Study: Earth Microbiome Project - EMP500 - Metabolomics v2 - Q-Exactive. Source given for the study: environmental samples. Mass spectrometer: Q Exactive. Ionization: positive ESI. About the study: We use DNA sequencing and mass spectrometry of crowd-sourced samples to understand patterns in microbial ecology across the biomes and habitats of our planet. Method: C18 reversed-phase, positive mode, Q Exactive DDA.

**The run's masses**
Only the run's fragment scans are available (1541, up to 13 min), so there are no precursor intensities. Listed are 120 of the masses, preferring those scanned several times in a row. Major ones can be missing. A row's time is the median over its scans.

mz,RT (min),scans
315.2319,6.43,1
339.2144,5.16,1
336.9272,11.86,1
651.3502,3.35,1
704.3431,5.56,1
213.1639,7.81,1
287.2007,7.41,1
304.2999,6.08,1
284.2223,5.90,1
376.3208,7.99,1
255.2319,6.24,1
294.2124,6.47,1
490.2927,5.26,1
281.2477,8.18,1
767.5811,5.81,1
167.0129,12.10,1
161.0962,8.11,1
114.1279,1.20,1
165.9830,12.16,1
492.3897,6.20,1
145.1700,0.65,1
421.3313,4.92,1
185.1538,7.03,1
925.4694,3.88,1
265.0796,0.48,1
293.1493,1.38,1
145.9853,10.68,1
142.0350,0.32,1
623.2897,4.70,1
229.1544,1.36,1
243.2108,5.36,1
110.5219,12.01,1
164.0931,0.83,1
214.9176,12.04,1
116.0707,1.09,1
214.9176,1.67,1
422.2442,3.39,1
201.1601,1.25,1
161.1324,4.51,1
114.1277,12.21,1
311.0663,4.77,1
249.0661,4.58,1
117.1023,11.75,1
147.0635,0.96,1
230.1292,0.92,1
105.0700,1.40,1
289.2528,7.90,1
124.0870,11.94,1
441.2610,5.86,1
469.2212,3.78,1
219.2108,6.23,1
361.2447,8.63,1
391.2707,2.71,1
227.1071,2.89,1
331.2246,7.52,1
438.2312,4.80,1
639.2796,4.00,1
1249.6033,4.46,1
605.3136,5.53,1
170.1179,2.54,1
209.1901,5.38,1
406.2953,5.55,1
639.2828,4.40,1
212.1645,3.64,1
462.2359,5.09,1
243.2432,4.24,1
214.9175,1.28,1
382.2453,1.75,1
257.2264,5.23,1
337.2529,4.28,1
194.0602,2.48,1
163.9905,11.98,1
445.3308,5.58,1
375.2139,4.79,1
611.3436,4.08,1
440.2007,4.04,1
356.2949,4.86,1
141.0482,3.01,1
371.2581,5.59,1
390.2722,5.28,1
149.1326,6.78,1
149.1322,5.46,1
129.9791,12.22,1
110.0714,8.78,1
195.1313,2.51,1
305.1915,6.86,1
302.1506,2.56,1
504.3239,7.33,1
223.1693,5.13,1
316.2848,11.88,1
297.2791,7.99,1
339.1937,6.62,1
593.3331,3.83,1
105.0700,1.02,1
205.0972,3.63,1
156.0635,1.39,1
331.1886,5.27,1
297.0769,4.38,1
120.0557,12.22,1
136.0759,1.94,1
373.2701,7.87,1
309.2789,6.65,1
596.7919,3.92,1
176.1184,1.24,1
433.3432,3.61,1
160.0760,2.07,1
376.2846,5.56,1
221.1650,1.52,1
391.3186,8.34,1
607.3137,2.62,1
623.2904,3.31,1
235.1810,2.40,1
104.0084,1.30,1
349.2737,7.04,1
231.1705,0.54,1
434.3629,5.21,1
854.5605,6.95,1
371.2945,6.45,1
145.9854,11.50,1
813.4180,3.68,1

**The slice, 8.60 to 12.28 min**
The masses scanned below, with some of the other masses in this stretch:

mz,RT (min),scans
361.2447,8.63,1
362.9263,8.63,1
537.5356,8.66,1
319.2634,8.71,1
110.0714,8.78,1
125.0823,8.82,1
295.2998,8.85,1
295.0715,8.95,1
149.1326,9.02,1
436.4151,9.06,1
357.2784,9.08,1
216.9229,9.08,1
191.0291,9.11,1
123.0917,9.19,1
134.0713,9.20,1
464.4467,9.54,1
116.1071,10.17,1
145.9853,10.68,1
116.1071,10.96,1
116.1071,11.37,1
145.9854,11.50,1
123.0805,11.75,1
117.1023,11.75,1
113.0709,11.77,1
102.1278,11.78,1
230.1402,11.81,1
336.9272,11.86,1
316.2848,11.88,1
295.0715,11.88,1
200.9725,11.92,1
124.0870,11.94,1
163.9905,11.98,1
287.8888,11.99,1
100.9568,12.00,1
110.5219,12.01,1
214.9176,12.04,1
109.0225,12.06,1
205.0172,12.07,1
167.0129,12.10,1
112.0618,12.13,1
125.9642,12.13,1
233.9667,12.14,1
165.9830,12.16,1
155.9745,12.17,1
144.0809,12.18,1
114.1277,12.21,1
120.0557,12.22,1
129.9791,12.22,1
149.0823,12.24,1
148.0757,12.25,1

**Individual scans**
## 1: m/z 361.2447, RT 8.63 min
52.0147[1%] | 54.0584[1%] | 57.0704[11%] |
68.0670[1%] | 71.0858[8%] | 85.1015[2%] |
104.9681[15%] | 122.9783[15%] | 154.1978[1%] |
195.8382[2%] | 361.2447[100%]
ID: By mass alone: 85.1015 C6H13+, 71.0858 C5H11+.

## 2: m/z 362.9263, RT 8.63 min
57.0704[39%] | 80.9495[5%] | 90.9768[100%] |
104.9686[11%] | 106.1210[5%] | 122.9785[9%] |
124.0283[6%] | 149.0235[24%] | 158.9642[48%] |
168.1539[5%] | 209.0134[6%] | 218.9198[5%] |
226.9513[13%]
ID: Reads as salt cluster ion. Estimated probability 0.94.

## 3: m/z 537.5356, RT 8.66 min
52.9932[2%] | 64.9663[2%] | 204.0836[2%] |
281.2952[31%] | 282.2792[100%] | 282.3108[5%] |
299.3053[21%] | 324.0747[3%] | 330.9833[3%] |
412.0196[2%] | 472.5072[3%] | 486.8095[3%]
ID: [M+H]+ of C34H68N2O2; probably N-[2-(hexadecanoylamino)ethyl]hexadecanamide, CCCCCCCCCCCCCCCC(=O)NCCNC(=O)CCCCCCCCCCCCCCC or a near isomer. Estimated probability 0.72.
Fragment ions: m/z 299.3053 C18H39N2O+; m/z 282.2792 C18H36NO+; m/z 281.2952 C18H37N2+

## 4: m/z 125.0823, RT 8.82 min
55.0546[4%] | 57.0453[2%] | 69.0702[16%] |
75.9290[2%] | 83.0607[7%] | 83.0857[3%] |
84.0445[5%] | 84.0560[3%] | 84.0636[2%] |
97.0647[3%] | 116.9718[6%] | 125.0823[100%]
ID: By mass alone: 97.0647 C6H9O+, 84.0560 C3H6N3+, 84.0445 C4H6NO+, 83.0857 C6H11+, 83.0607 C4H7N2+, 69.0702 C5H9+, 55.0546 C4H7+.

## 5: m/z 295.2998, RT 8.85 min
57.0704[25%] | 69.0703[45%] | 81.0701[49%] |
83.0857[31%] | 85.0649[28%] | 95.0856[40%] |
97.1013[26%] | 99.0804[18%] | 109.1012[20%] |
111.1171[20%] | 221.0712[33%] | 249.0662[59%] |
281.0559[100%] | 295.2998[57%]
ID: Best ion formula, uncertain: C20H39O+. This spectrum alone may not be enough to confirm it. Estimated probability 0.75.
Fragment ions: m/z 295.2998 precursor; m/z 111.1171 C8H15+; m/z 109.1012 C8H13+; m/z 99.0804 C6H11O+; m/z 97.1013 C7H13+; m/z 95.0856 C7H11+; m/z 85.0649 C5H9O+; m/z 83.0857 C6H11+; m/z 81.0701 C6H9+; m/z 69.0703 C5H9+; m/z 57.0704 C4H9+

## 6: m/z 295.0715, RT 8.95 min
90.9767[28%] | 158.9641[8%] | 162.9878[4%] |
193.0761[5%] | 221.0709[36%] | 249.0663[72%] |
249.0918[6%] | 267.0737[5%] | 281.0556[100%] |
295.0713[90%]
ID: Ion formula C16H11N2O4+; adduct and structure open. Estimated probability 0.99.
Fragment ions: m/z 295.0713 precursor; m/z 281.0556 C15H9N2O4+; m/z 249.0663 C15H9N2O2+; m/z 221.0709 C14H9N2O+; m/z 193.0761 C13H9N2+

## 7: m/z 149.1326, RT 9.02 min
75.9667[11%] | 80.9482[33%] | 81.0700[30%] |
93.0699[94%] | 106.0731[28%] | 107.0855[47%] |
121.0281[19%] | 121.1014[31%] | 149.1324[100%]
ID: Ion formula C11H17+; adduct and structure open. Estimated probability 1.00.
Fragment ions: m/z 149.1324 precursor; m/z 121.1014 C9H13+; m/z 107.0855 C8H11+; m/z 93.0699 C7H9+; m/z 81.0700 C6H9+

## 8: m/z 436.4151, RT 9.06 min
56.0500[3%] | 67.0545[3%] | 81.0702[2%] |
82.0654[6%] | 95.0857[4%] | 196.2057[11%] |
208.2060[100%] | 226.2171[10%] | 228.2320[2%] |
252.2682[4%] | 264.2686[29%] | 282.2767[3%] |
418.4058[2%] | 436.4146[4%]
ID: Ion formula C28H54NO2+; adduct and structure open. A better scan would help confirm this. Estimated probability 0.98.
Fragment ions: m/z 436.4146 precursor; m/z 264.2686 C18H34N+; m/z 226.2171 C14H28NO+; m/z 208.2060 C14H26N+; m/z 196.2057 C13H26N+; m/z 82.0654 C5H8N+

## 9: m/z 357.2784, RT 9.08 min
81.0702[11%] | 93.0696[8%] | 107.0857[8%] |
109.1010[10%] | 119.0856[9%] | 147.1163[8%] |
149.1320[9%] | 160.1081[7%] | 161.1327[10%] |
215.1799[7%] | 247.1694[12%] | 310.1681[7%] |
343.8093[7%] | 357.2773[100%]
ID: Best ion formula, uncertain: C24H37O2+. Estimated probability 0.56.
Fragment ions: m/z 357.2773 precursor; m/z 247.1694 C16H23O2+; m/z 215.1799 C16H23+; m/z 161.1327 C12H17+; m/z 149.1320 C11H17+; m/z 147.1163 C11H15+; m/z 119.0856 C9H11+; m/z 109.1010 C8H13+; m/z 107.0857 C8H11+; m/z 93.0696 C7H9+; m/z 81.0702 C6H9+

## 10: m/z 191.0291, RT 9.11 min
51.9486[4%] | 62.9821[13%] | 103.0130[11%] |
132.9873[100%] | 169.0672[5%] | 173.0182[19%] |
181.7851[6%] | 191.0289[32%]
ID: Reads as inorganic or metal-containing ion. Estimated probability 0.80.

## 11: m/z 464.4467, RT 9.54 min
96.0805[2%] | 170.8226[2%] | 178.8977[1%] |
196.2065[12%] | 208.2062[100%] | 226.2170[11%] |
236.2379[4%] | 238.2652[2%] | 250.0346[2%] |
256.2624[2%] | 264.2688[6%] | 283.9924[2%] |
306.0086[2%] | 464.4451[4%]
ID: Ion formula C30H58NO2+; adduct and structure open. Estimated probability 1.00. Likely class: Sphingolipids.
Fragment ions: m/z 464.4451 precursor; m/z 264.2688 C18H34N+; m/z 226.2170 C14H28NO+; m/z 208.2062 C14H26N+; m/z 196.2065 C13H26N+

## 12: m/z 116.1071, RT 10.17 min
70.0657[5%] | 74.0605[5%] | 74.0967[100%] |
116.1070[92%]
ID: Ion formula C6H14NO+; adduct and structure open. Estimated probability 1.00.
Fragment ions: m/z 116.1070 precursor; m/z 74.0967 C4H12N+; m/z 74.0605 C3H8NO+; m/z 70.0657 C4H8N+

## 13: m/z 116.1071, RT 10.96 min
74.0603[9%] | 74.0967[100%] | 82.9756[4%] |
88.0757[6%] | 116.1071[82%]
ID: Ion formula C6H14NO+; adduct and structure open. Estimated probability 1.00.
Fragment ions: m/z 116.1071 precursor; m/z 88.0757 C4H10NO+; m/z 74.0967 C4H12N+; m/z 74.0603 C3H8NO+

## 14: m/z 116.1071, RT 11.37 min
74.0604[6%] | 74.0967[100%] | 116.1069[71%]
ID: Ion formula C6H14NO+; adduct and structure open. Estimated probability 1.00.
Fragment ions: m/z 116.1069 precursor; m/z 74.0967 C4H12N+; m/z 74.0604 C3H8NO+

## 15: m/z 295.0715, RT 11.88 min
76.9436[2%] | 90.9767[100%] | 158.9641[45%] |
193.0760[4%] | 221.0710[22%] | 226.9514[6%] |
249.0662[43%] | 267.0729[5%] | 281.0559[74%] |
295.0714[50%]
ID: Precursor loses CH2O2 to 249.0662, C2H2O3 to 221.0710.

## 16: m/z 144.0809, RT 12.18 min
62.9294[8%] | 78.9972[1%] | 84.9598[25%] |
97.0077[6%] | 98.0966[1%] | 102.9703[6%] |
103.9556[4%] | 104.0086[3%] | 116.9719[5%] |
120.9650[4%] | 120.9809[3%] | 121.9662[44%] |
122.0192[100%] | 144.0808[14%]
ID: Best ion formula, uncertain: C10H10N+. This spectrum alone may not be enough to confirm it. Much of the strong signal is not assigned to this ion.

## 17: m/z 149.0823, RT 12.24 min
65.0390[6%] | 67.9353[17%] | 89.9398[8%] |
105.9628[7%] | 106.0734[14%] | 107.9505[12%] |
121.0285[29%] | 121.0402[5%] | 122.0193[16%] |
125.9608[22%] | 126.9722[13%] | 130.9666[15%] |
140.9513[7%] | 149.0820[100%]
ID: No confident match or formula.

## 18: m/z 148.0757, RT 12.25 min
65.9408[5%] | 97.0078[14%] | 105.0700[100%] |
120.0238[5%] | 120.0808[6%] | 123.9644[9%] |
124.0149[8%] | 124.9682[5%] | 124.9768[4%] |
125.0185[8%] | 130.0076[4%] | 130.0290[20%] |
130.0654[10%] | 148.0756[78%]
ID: Ion formula C9H10NO+; adduct and structure open. Estimated probability 0.99.
Fragment ions: m/z 148.0756 precursor; m/z 130.0654 C9H8N+; m/z 120.0808 C8H10N+; m/z 105.0700 C8H9+

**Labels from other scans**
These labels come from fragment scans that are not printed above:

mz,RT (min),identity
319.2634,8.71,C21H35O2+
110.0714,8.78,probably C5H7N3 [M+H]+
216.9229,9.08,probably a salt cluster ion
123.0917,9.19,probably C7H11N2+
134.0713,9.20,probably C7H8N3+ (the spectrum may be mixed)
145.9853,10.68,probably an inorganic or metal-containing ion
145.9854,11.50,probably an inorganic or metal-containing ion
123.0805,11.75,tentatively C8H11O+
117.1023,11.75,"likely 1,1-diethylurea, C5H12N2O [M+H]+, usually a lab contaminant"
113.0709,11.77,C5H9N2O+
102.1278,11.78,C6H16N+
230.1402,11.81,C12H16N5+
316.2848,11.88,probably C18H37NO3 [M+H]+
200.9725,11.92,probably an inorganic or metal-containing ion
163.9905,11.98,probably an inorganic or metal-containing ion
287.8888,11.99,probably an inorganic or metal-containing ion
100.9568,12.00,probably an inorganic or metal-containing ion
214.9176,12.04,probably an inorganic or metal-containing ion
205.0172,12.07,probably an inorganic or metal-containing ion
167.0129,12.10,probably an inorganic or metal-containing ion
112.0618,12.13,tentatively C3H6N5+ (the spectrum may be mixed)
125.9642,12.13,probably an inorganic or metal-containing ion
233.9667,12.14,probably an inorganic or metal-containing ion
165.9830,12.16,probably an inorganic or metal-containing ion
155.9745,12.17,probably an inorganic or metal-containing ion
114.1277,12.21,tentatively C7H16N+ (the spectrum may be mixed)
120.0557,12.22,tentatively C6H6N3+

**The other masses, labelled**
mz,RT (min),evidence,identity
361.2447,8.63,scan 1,no label
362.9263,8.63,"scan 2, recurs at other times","probably a salt cluster ion (perhaps background, or a peak's tail)"
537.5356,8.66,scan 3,"likely N-[2-(hexadecanoylamino)ethyl]hexadecanamide or an isomer, C34H68N2O2 [M+H]+, usually a lab contaminant"
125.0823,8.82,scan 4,no label
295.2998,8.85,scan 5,tentatively C20H39O+
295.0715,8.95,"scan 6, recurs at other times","C16H11N2O4+ (perhaps background, or a peak's tail)"
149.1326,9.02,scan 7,C11H17+
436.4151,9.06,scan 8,probably C28H54NO2+
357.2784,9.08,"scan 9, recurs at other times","tentatively C24H37O2+ (perhaps background, or a peak's tail)"
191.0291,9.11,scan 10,probably an inorganic or metal-containing ion
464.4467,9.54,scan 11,C30H58NO2+
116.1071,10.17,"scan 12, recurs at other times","C6H14NO+ (perhaps background, or a peak's tail)"
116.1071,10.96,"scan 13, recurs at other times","C6H14NO+ (perhaps background, or a peak's tail)"
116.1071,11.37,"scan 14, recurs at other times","C6H14NO+ (perhaps background, or a peak's tail)"
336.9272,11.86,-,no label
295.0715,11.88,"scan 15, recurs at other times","no label (perhaps background, or a peak's tail)"
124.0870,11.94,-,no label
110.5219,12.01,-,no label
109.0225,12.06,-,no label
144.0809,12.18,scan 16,tentatively C10H10N+ (the spectrum may be mixed)
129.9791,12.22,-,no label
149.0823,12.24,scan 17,no label
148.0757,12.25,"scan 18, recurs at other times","C9H10NO+ (perhaps background, or a peak's tail)"